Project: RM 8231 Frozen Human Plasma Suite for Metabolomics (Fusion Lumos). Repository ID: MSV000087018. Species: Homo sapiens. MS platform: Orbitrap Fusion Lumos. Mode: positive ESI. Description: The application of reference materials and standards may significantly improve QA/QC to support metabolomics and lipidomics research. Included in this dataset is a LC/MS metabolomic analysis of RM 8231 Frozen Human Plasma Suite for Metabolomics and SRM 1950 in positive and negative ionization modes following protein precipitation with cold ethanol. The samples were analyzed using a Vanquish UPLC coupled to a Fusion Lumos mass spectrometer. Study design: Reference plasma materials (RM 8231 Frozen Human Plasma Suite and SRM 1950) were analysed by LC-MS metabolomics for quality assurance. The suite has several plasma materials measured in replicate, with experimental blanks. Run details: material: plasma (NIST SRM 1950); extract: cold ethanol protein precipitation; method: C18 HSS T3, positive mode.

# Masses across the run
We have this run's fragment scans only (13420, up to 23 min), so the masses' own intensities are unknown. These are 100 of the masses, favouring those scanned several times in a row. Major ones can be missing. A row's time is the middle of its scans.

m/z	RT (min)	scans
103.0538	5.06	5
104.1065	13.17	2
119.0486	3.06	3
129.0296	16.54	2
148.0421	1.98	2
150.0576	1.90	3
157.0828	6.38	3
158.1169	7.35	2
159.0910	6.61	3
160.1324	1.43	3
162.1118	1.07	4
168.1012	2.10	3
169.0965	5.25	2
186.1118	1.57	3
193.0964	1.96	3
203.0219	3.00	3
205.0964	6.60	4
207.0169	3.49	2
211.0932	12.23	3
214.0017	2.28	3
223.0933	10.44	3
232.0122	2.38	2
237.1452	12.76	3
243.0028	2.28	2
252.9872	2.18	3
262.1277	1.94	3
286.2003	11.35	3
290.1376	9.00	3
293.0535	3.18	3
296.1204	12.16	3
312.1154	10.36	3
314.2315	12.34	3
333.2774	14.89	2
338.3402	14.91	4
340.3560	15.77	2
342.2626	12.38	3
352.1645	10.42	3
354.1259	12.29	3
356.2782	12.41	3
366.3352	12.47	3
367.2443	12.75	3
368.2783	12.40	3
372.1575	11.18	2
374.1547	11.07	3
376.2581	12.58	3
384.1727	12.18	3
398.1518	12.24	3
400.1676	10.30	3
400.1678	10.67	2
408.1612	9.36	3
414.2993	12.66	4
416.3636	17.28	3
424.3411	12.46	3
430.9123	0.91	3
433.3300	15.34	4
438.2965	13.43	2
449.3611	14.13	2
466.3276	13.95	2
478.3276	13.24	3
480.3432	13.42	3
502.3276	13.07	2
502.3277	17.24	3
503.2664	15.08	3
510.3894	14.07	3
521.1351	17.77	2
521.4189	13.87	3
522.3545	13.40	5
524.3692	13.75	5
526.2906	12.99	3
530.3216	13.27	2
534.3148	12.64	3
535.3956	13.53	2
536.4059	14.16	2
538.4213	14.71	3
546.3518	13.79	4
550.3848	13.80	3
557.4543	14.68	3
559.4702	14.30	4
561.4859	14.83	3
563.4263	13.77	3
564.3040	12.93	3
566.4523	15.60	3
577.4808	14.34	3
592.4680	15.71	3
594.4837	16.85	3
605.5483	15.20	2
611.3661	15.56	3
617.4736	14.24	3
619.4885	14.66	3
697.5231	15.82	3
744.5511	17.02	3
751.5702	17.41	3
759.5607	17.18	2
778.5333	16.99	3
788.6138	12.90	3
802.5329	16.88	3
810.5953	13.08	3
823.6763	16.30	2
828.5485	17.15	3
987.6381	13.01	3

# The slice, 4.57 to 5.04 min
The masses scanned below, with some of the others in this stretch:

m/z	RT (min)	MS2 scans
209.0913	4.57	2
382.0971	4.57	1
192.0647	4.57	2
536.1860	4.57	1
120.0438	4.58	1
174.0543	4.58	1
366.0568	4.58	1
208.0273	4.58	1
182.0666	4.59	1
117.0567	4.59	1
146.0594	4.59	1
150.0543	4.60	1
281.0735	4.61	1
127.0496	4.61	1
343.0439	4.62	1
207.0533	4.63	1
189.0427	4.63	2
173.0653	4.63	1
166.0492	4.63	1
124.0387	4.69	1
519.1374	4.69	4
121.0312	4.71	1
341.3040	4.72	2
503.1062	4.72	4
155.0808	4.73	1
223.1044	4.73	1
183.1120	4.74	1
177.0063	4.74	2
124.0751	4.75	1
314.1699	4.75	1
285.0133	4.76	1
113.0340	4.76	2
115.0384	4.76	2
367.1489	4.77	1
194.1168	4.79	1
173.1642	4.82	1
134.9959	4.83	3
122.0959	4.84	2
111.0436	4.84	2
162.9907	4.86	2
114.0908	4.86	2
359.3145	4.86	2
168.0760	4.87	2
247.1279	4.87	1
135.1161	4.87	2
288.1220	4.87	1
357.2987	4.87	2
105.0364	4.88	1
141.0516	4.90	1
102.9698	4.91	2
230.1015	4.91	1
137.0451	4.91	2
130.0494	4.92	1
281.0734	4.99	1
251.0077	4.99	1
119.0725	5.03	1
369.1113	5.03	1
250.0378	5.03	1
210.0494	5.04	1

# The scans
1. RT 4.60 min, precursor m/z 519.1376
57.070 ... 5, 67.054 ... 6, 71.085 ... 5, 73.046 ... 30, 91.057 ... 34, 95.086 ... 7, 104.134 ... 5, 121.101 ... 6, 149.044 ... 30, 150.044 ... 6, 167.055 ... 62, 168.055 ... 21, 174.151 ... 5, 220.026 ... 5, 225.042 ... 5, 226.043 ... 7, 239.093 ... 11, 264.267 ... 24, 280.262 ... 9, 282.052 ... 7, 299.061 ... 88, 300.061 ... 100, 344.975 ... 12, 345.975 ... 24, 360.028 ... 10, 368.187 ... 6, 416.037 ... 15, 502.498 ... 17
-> Likely siloxane background ion. A better scan would help confirm this. (p = 0.93)

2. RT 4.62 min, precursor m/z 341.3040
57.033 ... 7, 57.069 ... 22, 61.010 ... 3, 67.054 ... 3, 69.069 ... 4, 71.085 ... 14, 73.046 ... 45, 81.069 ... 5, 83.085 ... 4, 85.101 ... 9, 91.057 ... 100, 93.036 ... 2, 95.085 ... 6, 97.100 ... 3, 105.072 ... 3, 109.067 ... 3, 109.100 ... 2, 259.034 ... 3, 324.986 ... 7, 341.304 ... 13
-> Composition C21H41O3+; not identified further. A better scan would help confirm this. Much of the strong signal is not assigned to this ion.

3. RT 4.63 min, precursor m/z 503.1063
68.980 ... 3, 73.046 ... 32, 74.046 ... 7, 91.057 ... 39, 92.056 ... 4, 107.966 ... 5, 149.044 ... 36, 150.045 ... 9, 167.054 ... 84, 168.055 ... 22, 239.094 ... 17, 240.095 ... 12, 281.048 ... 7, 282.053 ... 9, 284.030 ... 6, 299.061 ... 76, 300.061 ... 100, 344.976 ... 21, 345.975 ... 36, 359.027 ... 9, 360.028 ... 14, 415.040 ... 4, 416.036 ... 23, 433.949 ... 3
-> Likely siloxane background ion. (p = 0.95)

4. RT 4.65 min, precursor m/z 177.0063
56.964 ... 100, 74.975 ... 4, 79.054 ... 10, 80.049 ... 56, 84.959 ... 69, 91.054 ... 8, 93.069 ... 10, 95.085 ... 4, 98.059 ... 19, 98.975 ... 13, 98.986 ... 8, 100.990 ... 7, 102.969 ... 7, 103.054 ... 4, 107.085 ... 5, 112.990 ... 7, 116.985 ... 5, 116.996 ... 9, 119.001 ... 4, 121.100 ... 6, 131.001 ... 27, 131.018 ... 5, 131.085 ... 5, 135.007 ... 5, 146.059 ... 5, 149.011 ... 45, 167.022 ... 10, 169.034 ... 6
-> Probably not a sample metabolite as such: calcium adduct ion, CaC4H9O5+. (p = 0.90)

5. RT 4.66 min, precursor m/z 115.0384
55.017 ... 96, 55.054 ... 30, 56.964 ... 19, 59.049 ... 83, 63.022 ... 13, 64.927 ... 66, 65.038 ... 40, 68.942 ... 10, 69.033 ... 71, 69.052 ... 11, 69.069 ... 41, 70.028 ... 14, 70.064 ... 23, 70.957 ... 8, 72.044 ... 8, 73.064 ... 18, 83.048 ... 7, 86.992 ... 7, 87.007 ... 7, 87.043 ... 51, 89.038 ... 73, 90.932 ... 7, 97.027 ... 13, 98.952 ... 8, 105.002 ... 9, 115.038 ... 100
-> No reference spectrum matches. Formula: undetermined. Precursor loses H2O to 97.027, CO to 87.043, CH2O2 to 69.033, C2H4O2 to 55.017. Small ions: 97.027 C5H5O2+, 87.043 C4H7O2+, 87.007 C3H3O3+, 83.048 C5H7O+, 70.028 C3H4NO+, 69.033 C4H5O+, 65.038 C5H5+, 63.022 C5H3+, 59.049 C3H7O+, 55.054 C4H7+, 55.017 C3H3O+.

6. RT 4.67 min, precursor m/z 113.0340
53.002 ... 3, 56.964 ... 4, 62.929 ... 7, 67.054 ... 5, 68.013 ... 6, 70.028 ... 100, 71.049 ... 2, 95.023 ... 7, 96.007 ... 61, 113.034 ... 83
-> Tentatively Uracil, O=c1cc[nH]c(=O)[nH]1 (C4H4N2O2, [M+H]+). (p = 0.61). Class: Diazines.
Annotated peaks:
  113.034 C4H5N2O2+ (precursor)
  96.007 C4H2NO2+
  95.023 C4H3N2O+
  70.028 C3H4NO+
  68.013 C3H2NO+
Possible structures for C4H4N2O2 [M+H]+ (probability):
  0.61 Uracil, O=c1cc[nH]c(=O)[nH]1
  0.39 something else

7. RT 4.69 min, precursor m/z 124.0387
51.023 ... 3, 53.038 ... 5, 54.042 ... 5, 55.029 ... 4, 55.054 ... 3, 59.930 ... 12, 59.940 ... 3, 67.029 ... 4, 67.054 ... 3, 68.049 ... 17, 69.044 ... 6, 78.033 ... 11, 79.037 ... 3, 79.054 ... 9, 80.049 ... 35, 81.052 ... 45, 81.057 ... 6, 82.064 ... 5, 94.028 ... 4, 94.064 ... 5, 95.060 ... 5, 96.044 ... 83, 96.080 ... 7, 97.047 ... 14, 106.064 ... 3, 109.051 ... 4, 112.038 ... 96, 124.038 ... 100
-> C6H6NO2+; most likely C6H5NO2 as [M+H]+. No structure assigned. (p = 0.81).
Annotated peaks:
  124.038 C6H6NO2+ (precursor)
  96.044 C5H6NO+
  94.028 C5H4NO+
  80.049 C5H6N+
  78.033 C5H4N+
  68.049 C4H6N+
  53.038 C4H5+

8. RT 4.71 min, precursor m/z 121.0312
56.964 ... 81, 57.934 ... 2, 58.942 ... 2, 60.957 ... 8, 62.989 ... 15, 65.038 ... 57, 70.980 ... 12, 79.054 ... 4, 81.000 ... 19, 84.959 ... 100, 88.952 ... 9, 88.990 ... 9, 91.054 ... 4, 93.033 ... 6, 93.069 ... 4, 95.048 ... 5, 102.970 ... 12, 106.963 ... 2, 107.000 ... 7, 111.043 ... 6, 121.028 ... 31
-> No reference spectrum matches. Formula: undetermined.

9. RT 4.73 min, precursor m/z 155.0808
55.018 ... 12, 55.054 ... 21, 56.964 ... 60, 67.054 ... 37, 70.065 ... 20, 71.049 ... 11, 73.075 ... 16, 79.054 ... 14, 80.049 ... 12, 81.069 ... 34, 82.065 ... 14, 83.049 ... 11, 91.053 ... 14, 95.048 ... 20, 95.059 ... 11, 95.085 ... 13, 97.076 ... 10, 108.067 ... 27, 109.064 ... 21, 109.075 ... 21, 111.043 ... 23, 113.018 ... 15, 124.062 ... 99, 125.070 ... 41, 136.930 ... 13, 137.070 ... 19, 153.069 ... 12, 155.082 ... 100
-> C7H11N2O2+; most likely C7H10N2O2 as [M+H]+. No structure assigned. (p = 0.77). Class: Diazines.
Annotated peaks:
  155.082 C7H11N2O2+ (precursor)
  137.070 C7H9N2O+
  125.070 C6H9N2O+
  124.062 C6H8N2O+•
  111.043 C6H7O2+
  109.075 C6H9N2+
  108.067 C6H8N2+•
  97.076 C5H9N2+
  95.059 C5H7N2+
  95.048 C6H7O+
  83.049 C5H7O+
  82.065 C5H8N+
  81.069 C6H9+
  80.049 C5H6N+
  79.054 C6H7+
  73.075 C3H9N2+
  71.049 C4H7O+
  70.065 C4H8N+
  67.054 C5H7+
  55.054 C4H7+
  55.018 C3H3O+

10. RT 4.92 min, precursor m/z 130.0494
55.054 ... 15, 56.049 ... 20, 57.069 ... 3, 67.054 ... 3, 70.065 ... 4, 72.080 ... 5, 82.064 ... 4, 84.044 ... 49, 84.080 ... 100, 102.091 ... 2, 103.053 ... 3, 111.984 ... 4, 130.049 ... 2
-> C5H8NO3+; most likely C5H7NO3 as [M+H]+. No structure assigned.

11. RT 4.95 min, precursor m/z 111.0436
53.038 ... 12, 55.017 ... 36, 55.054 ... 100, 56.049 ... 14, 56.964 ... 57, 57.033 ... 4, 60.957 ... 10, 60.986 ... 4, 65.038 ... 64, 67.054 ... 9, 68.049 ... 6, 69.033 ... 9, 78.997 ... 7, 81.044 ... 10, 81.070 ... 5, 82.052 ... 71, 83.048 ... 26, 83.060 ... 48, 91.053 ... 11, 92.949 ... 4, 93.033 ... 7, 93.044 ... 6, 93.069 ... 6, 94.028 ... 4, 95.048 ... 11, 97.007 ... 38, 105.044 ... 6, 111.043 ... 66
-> C6H7O2+; most likely C6H6O2 as [M+H]+. No structure assigned.

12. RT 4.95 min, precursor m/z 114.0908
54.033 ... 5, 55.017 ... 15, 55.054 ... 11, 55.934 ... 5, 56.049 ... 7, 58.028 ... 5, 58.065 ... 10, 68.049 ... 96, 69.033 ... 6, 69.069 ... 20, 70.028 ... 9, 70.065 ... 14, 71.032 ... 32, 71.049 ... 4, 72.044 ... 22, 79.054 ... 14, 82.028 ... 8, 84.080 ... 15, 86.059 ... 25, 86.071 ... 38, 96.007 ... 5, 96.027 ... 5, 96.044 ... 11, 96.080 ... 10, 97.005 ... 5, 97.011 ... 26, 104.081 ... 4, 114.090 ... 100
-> C6H12NO+; most likely C6H11NO as [M+H]+. No structure assigned. (p = 0.72).
Annotated peaks:
  114.090 C6H12NO+ (precursor)
  96.080 C6H10N+
  86.059 C4H8NO+
  84.080 C5H10N+
  79.054 C6H7+
  72.044 C3H6NO+
  71.049 C4H7O+
  70.065 C4H8N+
  70.028 C3H4NO+
  69.069 C5H9+
  69.033 C4H5O+
  68.049 C4H6N+
  58.065 C3H8N+
  58.028 C2H4NO+
  56.049 C3H6N+
  55.054 C4H7+
  55.017 C3H3O+
  54.033 C3H4N+
Possible structures for C6H11NO [M+H]+ (probability):
  0.33 Caprolactam, OC1=NCCCCC1
  0.05 2-imino-4-methylpentanal, CC(C)CC(=N)C=O
  0.05 2-iminohexanal, CCCCC(=N)C=O
  0.57 something else

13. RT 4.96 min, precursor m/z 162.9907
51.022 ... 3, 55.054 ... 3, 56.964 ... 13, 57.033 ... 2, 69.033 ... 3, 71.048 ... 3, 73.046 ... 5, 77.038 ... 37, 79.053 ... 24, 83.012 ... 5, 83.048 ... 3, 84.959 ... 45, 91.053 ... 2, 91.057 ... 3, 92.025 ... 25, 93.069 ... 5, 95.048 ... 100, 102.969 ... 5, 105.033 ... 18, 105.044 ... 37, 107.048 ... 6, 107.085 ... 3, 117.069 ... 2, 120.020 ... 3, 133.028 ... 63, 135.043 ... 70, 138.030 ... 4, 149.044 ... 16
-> Probably not a sample metabolite as such: calcium adduct ion, CaC3H7O5+. (p = 0.51)

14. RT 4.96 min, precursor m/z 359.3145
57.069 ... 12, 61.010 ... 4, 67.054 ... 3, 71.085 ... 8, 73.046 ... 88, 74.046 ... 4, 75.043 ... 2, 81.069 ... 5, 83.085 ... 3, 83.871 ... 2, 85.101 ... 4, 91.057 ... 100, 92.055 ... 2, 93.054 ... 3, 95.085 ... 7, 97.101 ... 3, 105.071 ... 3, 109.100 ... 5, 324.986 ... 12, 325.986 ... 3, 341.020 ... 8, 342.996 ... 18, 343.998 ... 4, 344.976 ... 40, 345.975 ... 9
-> Composition C21H43O4+; not identified further. Much of the strong signal is not assigned to this ion.

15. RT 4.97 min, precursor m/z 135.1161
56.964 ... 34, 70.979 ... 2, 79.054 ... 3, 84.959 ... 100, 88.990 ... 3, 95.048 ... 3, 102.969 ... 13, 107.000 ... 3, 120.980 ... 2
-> Ion formula probably C10H15+. Another ion of the same compound would help confirm this. Much of the strong signal is not assigned to this ion.

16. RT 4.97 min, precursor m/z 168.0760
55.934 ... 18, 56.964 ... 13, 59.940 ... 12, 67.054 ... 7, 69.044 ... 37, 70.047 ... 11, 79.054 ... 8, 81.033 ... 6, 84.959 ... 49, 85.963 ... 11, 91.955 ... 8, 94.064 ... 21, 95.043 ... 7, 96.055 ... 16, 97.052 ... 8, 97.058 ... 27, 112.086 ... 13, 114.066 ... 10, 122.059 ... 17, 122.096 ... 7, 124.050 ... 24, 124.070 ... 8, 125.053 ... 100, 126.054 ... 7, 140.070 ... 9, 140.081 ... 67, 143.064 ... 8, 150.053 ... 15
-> Ion formula probably C7H10N3O2+.

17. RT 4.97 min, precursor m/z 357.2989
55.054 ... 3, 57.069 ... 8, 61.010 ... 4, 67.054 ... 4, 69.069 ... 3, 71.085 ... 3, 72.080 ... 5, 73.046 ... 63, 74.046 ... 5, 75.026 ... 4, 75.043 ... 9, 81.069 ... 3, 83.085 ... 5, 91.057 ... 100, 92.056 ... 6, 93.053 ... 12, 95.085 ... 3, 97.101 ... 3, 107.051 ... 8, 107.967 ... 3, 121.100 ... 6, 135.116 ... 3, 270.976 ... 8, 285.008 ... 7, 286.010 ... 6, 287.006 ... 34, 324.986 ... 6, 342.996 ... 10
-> Ion formula probably C21H41O4+. Much of the strong signal is not assigned to this ion.

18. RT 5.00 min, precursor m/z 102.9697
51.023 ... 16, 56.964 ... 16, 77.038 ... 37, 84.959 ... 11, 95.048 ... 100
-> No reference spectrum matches. Formula: undetermined. Precursor loses H2O to 84.959, CH2O2 to 56.964.

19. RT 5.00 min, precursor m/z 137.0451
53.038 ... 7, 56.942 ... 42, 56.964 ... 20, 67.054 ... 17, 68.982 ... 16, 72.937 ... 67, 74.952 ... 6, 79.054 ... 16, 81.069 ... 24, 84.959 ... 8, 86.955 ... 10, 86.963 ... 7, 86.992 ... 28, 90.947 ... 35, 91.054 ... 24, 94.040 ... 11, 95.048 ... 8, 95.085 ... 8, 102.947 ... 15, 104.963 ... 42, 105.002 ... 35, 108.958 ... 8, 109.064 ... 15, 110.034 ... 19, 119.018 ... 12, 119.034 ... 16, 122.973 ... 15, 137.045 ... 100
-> Composition C5H5N4O+; not identified further. Much of the strong signal is not assigned to this ion.

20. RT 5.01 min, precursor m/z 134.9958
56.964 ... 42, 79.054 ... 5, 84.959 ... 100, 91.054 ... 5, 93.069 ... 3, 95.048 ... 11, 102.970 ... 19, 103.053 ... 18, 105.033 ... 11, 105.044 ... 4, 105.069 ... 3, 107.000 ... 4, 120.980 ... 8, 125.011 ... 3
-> Probably not a sample metabolite as such: calcium adduct ion, CaC2H7O4+. (p = 0.78)

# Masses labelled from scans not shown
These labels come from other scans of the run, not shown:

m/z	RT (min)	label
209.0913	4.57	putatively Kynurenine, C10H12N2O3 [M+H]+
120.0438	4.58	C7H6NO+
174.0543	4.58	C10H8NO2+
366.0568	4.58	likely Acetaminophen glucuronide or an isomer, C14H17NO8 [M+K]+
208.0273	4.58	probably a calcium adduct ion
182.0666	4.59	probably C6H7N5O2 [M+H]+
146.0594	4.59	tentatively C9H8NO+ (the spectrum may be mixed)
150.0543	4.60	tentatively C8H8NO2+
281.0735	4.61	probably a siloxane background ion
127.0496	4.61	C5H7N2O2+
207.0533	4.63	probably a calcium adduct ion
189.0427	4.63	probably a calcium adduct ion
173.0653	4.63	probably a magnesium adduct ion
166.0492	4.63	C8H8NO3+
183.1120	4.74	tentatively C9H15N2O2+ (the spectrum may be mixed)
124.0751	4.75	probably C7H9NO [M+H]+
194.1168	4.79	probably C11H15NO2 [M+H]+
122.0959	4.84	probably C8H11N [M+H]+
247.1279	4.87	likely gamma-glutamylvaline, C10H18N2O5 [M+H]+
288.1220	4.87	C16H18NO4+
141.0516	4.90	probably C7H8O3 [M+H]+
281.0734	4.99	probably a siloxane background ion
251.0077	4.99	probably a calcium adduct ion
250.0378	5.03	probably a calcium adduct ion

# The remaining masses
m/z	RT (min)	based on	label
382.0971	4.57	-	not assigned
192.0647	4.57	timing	probably [M+H-NH3]+ of the molecule that gives 209.0913 (putatively Kynurenine)
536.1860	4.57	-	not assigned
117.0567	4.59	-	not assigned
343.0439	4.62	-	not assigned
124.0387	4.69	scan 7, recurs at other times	probably C6H5NO2 [M+H]+ (perhaps background, or a peak's tail)
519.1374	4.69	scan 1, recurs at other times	probably a siloxane background ion (perhaps background, or a peak's tail)
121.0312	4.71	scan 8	not assigned
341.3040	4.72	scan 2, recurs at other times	probably C21H41O3+ (the spectrum may be mixed) (perhaps background, or a peak's tail)
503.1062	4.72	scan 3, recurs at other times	probably a siloxane background ion (perhaps background, or a peak's tail)
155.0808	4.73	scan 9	probably C7H10N2O2 [M+H]+
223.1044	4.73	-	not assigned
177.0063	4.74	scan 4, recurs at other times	probably a calcium adduct ion (perhaps background, or a peak's tail)
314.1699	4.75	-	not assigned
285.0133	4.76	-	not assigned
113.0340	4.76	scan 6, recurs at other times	tentatively Uracil, C4H4N2O2 [M+H]+ (perhaps background, or a peak's tail)
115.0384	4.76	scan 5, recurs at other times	not assigned (perhaps background, or a peak's tail)
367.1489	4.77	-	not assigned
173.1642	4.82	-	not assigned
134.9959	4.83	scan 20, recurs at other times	probably a calcium adduct ion (perhaps background, or a peak's tail)
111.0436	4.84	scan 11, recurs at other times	probably C6H6O2 [M+H]+ (perhaps background, or a peak's tail)
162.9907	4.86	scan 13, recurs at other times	probably a calcium adduct ion (perhaps background, or a peak's tail)
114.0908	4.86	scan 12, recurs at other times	probably C6H11NO [M+H]+ (perhaps background, or a peak's tail)
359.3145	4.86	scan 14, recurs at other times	probably C21H43O4+ (the spectrum may be mixed) (perhaps background, or a peak's tail)
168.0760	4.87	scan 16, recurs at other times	tentatively C7H10N3O2+ (perhaps background, or a peak's tail)
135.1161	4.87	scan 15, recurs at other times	tentatively C10H15+ (the spectrum may be mixed) (perhaps background, or a peak's tail)
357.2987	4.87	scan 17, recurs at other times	tentatively C21H41O4+ (the spectrum may be mixed) (perhaps background, or a peak's tail)
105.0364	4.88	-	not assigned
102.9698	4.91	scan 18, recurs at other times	not assigned (perhaps background, or a peak's tail)
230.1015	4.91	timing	probably [M+H-NH3]+ of the molecule that gives 247.1279 (likely gamma-glutamylvaline)
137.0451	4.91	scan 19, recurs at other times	probably C5H5N4O+ (the spectrum may be mixed) (perhaps background, or a peak's tail)
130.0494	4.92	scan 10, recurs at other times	probably C5H7NO3 [M+H]+ (perhaps background, or a peak's tail)
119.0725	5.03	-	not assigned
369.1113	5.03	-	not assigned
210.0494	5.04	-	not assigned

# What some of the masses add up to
- At 4.57 min, 2 masses probably come from one molecule, putatively Kynurenine (C10H12N2O3): 209.0913 [M+H]+ and 192.0647 [M+H-NH3]+.
- At 4.87 min, 2 masses probably come from one molecule, likely gamma-glutamylvaline (C10H18N2O5): 247.1279 [M+H]+ and 230.1015 [M+H-NH3]+.